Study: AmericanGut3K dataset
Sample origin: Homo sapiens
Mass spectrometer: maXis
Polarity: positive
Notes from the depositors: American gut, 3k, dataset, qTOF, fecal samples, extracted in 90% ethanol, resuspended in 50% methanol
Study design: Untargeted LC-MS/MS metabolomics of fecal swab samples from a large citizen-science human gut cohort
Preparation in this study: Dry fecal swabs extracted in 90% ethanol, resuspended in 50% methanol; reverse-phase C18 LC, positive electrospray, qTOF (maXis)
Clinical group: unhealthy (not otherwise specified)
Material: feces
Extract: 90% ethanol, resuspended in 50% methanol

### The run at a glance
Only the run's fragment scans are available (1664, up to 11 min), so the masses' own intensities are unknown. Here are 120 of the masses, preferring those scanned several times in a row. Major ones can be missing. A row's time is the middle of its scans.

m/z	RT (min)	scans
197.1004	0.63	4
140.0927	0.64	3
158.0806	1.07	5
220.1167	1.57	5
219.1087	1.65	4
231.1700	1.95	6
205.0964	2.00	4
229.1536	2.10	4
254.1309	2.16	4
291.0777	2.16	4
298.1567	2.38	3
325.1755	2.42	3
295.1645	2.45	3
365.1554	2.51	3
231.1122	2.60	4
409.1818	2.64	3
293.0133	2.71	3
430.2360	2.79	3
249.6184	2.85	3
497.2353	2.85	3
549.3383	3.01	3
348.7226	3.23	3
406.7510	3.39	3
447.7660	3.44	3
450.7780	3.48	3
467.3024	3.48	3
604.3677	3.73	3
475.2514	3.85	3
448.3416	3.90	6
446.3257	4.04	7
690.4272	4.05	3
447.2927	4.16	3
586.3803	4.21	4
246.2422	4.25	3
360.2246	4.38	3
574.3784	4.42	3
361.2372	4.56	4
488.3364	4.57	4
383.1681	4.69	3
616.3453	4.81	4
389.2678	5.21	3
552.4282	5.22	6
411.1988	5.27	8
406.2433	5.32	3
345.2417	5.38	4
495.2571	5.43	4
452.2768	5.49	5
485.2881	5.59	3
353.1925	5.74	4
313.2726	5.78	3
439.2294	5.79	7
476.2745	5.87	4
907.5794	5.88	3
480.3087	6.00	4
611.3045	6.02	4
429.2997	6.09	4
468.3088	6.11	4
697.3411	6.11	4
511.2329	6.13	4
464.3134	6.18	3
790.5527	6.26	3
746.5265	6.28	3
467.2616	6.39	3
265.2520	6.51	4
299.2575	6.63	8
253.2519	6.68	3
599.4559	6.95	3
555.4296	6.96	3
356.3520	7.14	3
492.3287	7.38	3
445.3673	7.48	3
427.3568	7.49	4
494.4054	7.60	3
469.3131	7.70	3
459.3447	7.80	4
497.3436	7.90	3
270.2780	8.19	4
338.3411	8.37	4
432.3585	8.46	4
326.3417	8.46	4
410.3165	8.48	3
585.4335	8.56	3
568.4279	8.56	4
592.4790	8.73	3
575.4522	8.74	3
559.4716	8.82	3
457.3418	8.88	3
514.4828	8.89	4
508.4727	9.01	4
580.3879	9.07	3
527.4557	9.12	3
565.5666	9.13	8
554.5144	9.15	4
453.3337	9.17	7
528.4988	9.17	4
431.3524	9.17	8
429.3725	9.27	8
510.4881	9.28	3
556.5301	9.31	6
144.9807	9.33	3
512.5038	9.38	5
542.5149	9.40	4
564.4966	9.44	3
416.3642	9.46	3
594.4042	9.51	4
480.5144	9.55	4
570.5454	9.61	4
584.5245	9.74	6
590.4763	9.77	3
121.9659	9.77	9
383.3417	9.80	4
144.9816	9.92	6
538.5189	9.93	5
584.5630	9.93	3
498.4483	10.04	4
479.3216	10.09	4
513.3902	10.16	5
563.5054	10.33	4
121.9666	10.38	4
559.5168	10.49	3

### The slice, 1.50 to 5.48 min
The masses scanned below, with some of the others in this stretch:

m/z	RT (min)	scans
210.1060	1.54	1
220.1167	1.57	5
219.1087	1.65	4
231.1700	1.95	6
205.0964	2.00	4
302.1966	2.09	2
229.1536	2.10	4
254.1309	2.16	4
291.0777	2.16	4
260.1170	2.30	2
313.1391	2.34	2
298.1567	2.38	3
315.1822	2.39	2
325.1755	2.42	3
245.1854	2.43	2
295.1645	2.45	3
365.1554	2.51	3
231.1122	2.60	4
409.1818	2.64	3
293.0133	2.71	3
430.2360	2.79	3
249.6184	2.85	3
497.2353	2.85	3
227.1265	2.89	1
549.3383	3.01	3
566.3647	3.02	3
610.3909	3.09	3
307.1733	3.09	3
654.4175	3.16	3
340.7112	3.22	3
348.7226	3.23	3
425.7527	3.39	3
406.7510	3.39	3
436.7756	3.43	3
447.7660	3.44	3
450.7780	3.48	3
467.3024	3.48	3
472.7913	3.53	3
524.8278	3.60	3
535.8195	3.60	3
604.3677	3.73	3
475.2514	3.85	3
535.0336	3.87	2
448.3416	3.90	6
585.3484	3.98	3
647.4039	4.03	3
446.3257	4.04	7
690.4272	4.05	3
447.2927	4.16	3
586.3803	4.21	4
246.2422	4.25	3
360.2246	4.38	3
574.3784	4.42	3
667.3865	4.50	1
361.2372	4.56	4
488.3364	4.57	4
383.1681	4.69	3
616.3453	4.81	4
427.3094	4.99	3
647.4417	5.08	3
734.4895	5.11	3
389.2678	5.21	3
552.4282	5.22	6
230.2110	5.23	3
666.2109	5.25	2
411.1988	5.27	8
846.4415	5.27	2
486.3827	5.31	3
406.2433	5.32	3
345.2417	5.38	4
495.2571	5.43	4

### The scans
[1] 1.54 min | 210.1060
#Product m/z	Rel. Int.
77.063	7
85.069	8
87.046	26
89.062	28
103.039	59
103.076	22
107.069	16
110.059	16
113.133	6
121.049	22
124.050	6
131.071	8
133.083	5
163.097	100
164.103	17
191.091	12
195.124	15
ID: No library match. No confident formula. Low-mass fragments fit 107.069 C4H11O3+.

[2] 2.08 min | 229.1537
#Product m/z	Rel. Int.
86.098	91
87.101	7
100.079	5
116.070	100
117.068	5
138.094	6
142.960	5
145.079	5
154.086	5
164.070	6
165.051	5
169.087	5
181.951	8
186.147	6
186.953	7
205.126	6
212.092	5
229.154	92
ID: Ion C11H21N2O3+, likely [M+H]+ of C11H20N2O3; structure open. Likely class: Carboxylic acids and derivatives. This scan alone may not settle the call.
Possible structures for C11H20N2O3 [M+H]+ (probability): 9% H-Ile-Pro-OH, CCC(C)C(N)C(=O)N1CCCC1C(=O)O; 7% Leucylproline, CC(C)CC(N)C(=O)N1CCCC1C(=O)O; 84% none of these
Peak assignments: 229.154: precursor; 154.086: C8H12NO2+ (loss of C3H9NO); 116.070: C5H10NO2+

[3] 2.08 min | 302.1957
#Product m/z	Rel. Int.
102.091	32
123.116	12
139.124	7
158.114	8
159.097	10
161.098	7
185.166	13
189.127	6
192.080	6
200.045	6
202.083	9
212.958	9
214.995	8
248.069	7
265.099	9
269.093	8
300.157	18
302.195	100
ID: Tentative composition C15H28NO5+. This scan alone may not settle the call.

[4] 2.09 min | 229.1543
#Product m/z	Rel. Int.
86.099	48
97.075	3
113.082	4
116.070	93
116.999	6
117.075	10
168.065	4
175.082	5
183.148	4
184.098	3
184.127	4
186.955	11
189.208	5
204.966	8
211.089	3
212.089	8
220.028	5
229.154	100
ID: Ion C11H21N2O3+, likely [M+H]+ of C11H20N2O3; structure open. Likely class: Carboxylic acids and derivatives. This scan alone may not settle the call.
Possible structures for C11H20N2O3 [M+H]+ (probability): 9% H-Ile-Pro-OH, CCC(C)C(N)C(=O)N1CCCC1C(=O)O; 7% Leucylproline, CC(C)CC(N)C(=O)N1CCCC1C(=O)O; 84% none of these
Peak assignments: 229.154: precursor; 116.070: C5H10NO2+

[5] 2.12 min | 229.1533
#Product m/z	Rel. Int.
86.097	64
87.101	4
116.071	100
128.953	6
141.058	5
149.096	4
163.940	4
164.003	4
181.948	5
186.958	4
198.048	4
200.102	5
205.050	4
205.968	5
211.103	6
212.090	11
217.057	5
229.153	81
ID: Ion C11H21N2O3+, likely [M+H]+ of C11H20N2O3; structure open. Likely class: Carboxylic acids and derivatives. This scan alone may not settle the call.
Possible structures for C11H20N2O3 [M+H]+ (probability): 6% H-Ile-Pro-OH, CCC(C)C(N)C(=O)N1CCCC1C(=O)O; 5% Leucylproline, CC(C)CC(N)C(=O)N1CCCC1C(=O)O; 89% none of these
Peak assignments: 229.153: precursor; 116.071: C5H10NO2+; 86.097: C5H12N+

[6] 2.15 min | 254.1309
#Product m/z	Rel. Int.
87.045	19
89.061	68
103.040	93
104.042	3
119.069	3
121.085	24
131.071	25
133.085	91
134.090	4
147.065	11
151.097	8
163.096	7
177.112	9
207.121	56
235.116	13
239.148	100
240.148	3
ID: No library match. No confident formula.

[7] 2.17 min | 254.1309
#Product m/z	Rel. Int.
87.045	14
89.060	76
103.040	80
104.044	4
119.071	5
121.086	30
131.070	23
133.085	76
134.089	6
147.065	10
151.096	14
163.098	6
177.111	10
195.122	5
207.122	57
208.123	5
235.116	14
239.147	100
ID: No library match. No confident formula.

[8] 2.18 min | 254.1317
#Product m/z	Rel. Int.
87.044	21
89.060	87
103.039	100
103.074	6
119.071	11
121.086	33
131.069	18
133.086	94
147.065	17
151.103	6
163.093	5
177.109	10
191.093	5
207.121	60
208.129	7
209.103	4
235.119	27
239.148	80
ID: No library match. No confident formula.

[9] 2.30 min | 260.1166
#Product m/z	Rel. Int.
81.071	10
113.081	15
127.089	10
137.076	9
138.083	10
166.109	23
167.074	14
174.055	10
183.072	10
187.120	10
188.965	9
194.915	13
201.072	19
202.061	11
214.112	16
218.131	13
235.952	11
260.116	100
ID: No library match. No confident formula. Low-mass fragments fit 113.081 C4H9N4+.

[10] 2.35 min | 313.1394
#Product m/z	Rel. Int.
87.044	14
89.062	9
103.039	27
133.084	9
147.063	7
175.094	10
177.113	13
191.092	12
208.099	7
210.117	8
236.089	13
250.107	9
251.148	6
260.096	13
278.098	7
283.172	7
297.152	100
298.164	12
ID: Ion formula C14H21N2O6+; adduct and structure open. Another ion of the same compound would help confirm this. Much of the strong signal is not assigned to this ion.

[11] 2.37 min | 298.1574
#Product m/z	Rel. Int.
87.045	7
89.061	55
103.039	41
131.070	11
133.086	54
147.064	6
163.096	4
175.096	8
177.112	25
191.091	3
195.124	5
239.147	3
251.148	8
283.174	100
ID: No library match. No confident formula. Low-mass fragments fit 87.045 C4H7O2+.

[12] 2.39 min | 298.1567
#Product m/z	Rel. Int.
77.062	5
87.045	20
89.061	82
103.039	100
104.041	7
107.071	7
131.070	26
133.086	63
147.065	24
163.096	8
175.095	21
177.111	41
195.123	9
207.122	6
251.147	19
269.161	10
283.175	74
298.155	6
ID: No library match. No confident formula. Low-mass fragments fit 87.045 C4H7O2+.

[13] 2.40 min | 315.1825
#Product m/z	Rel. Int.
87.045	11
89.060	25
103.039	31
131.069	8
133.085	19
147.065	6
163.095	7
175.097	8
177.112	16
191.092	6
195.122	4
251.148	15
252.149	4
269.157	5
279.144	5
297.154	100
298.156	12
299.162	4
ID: Probably not a sample metabolite as such: magnesium adduct ion, MgC15H31O3S+.

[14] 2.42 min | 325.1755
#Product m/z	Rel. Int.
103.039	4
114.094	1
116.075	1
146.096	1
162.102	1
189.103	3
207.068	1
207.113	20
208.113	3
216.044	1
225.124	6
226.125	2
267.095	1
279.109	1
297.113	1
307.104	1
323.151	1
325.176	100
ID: Tentative composition C16H25N2O5+.
Peak assignments: 325.176: precursor; 207.113: C11H15N2O2+; 189.103: C11H13N2O+; 146.096: C10H12N+; 103.039: C4H7O3+

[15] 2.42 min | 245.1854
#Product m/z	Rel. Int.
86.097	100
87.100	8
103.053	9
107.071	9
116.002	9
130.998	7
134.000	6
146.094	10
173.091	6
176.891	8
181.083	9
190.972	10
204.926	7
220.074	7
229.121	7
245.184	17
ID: Ion C12H25N2O3+, likely [M+H]+ of C12H24N2O3; structure open.

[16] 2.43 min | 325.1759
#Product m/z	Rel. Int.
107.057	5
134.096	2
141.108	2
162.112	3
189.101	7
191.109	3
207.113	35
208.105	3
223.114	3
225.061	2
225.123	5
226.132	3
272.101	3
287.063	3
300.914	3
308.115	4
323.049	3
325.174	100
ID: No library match. Ranked ion formulas (unconfirmed): C16H25N2O5+, score 0.16. Low-mass fragments fit 134.096 C9H12N+.

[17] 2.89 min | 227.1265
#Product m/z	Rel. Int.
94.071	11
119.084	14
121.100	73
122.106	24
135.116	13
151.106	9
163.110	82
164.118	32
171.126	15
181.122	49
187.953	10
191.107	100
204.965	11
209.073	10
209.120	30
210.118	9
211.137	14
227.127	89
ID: Tentative composition C12H19O4+.
Peak assignments: 227.127: precursor; 191.107: C12H15O2+ (loss of 2 H2O); 181.122: C11H17O2+ (loss of CH2O2); 164.118: C11H16O+•; 135.116: C10H15+ (loss of C2H4O4); 121.100: C9H13+

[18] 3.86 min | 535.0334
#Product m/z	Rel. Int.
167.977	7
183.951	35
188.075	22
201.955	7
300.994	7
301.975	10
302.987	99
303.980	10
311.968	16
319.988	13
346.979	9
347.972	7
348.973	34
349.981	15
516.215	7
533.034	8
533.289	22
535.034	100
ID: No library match. No confident formula.

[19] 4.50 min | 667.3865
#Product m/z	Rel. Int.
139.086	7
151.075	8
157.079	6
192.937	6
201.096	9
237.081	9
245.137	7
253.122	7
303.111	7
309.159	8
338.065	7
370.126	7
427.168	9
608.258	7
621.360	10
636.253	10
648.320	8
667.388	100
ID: Tentative composition C30H60NaO14+. Another ion of the same compound would help confirm this.

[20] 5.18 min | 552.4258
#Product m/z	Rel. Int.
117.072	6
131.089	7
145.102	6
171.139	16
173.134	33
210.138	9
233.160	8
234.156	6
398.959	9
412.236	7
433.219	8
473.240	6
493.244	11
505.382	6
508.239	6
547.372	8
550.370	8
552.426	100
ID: Tentative composition C32H58NO6+.

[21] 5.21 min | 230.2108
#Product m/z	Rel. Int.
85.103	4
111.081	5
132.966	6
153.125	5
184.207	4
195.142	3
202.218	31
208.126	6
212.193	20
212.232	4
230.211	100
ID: Tentative composition C13H28NO2+. This scan alone may not settle the call.

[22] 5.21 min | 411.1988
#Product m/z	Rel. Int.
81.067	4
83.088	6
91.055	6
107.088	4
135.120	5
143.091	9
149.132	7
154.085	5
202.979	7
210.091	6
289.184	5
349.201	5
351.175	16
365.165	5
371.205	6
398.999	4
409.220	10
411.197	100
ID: Tentative composition C19H32NaO8+.

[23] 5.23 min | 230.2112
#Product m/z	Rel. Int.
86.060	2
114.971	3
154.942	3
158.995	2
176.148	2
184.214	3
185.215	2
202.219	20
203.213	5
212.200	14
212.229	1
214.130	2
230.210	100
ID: Tentative composition C13H28NO2+.

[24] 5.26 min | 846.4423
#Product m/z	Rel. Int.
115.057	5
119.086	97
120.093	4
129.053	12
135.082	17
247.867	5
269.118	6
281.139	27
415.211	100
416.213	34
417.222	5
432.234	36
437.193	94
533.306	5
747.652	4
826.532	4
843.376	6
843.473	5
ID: Tentative composition C48H64NO12+. Another ion of the same compound would help confirm this.
Peak assignments: 533.306: C37H41O3+; 437.193: C26H29O6+; 417.222: C31H29O+; 415.211: C24H31O6+; 281.139: C15H21O5+; 269.118: C17H17O3+

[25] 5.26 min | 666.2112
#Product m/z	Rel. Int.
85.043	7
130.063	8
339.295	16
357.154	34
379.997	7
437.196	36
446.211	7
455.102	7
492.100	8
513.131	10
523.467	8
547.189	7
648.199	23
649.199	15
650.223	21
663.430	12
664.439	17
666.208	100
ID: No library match. Ranked ion formulas (unconfirmed): C29H42NNaO11PS+, score 0.12. Losses from the precursor: H2O to 648.199.

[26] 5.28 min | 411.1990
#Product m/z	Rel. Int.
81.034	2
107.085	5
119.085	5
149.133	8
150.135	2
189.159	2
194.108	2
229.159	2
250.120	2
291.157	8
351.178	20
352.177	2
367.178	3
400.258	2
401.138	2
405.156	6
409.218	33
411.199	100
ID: Ion C19H32NaO8+, likely [M+Na]+ of C19H32O8; structure open.
Peak assignments: 411.199: precursor; 351.178: C17H28NaO6+ (loss of C2H4O2); 229.159: C16H21O+; 149.133: C11H17+; 119.085: C9H11+; 107.085: C8H11+; 81.034: C5H5O+

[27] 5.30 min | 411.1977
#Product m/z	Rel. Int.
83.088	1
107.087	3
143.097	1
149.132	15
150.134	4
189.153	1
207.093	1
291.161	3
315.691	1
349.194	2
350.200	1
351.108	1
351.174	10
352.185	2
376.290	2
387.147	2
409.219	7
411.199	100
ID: Tentative composition C19H32NaO8+. This scan alone may not settle the call.

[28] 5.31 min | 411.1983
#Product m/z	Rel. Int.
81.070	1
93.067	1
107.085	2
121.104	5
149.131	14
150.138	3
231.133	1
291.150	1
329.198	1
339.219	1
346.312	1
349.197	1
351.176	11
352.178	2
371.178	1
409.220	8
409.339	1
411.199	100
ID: Ion C19H32NaO8+, likely [M+Na]+ of C19H32O8; structure open. This scan alone may not settle the call.
Peak assignments: 411.199: precursor; 351.176: C17H28NaO6+ (loss of C2H4O2); 349.197: C18H30NaO5+ (loss of CH2O3); 107.085: C8H11+; 81.070: C6H9+

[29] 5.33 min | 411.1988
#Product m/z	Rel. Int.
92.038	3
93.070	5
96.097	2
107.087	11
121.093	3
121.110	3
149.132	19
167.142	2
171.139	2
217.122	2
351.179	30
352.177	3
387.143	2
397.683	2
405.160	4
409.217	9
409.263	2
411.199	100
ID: Tentative composition C19H32NaO8+. This scan alone may not settle the call.
Peak assignments: 411.199: precursor; 217.122: C14H17O2+; 171.139: C10H19O2+; 167.142: C11H19O+; 149.132: C11H17+; 93.070: C7H9+

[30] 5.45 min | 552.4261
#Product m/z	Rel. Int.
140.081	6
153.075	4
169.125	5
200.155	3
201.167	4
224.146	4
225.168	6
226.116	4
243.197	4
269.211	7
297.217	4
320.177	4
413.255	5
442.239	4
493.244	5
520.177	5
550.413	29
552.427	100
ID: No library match. No confident formula.

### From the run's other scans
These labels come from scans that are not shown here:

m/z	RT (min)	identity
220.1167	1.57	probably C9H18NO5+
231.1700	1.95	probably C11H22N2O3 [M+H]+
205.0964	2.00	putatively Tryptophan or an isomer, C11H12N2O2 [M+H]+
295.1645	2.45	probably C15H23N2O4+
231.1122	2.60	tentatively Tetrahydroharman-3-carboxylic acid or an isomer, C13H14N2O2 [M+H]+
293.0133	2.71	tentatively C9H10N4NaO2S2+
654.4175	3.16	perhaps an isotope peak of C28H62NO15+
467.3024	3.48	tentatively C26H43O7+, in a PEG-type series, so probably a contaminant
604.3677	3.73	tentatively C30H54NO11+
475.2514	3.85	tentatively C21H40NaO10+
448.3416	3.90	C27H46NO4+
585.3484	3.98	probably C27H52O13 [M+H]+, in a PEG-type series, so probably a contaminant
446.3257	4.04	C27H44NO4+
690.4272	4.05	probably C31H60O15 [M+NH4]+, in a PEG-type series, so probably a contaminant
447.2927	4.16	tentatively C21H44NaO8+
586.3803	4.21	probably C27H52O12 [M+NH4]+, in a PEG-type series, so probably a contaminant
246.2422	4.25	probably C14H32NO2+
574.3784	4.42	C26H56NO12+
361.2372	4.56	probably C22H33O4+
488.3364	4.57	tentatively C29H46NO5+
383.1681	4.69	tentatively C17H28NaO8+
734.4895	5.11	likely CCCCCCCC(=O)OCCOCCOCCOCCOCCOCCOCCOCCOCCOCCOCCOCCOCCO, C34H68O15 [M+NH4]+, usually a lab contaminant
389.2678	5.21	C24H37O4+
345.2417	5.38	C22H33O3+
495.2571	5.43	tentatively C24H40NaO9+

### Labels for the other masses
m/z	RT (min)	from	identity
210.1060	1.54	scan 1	unknown
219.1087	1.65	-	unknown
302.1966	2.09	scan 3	tentatively C15H28NO5+
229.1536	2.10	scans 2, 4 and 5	probably C11H20N2O3 [M+H]+
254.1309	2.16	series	likely a PEG-type polymer or detergent, in a series 44.026 Da apart in neutral mass
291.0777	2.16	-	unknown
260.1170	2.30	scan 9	unknown
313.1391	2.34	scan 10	probably C14H21N2O6+ (the spectrum may be mixed)
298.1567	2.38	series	likely a PEG-type polymer or detergent, in a series 44.026 Da apart in neutral mass
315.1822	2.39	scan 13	probably a magnesium adduct ion
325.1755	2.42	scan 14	tentatively C16H25N2O5+
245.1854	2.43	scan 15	probably C12H24N2O3 [M+H]+
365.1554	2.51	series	likely a PEG-type polymer or detergent, in a series 44.026 Da apart in neutral mass
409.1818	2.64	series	likely a PEG-type polymer or detergent, in a series 44.026 Da apart in neutral mass
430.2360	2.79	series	likely a PEG-type polymer or detergent, in a series 44.026 Da apart in neutral mass
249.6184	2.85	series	likely a PEG-type polymer or detergent, in a series 44.026 Da apart in neutral mass
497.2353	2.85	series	likely a PEG-type polymer or detergent, in a series 44.026 Da apart in neutral mass
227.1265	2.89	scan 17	tentatively C12H19O4+
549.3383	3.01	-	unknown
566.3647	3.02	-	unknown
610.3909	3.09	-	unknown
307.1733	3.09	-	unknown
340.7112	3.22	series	likely a PEG-type polymer or detergent, in a series 44.026 Da apart in neutral mass
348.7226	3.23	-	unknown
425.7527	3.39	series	likely a PEG-type polymer or detergent, in a series 44.026 Da apart in neutral mass
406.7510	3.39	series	likely a PEG-type polymer or detergent, in a series 44.026 Da apart in neutral mass
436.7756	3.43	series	likely a PEG-type polymer or detergent, in a series 44.026 Da apart in neutral mass
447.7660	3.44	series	likely a PEG-type polymer or detergent, in a series 44.026 Da apart in neutral mass
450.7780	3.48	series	likely a PEG-type polymer or detergent, in a series 44.026 Da apart in neutral mass
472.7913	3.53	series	likely a PEG-type polymer or detergent, in a series 44.026 Da apart in neutral mass
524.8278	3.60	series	likely a PEG-type polymer or detergent, in a series 44.026 Da apart in neutral mass
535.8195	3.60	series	likely a PEG-type polymer or detergent, in a series 44.026 Da apart in neutral mass
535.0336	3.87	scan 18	unknown
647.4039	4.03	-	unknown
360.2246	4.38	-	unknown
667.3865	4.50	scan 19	tentatively C30H60NaO14+
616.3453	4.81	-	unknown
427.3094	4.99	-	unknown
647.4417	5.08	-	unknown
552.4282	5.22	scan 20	tentatively C32H58NO6+
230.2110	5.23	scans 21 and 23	tentatively C13H28NO2+
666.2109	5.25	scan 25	unknown
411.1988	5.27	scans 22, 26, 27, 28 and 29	probably C19H32O8 [M+Na]+
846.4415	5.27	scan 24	tentatively C48H64NO12+
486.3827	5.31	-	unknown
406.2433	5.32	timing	probably [M+NH4]+ of the molecule that gives 411.1988 (C19H32O8)

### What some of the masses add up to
- At 5.27 min, 2 masses probably come from one molecule, C19H32O8: 411.1988 [M+Na]+ and 406.2433 [M+NH4]+.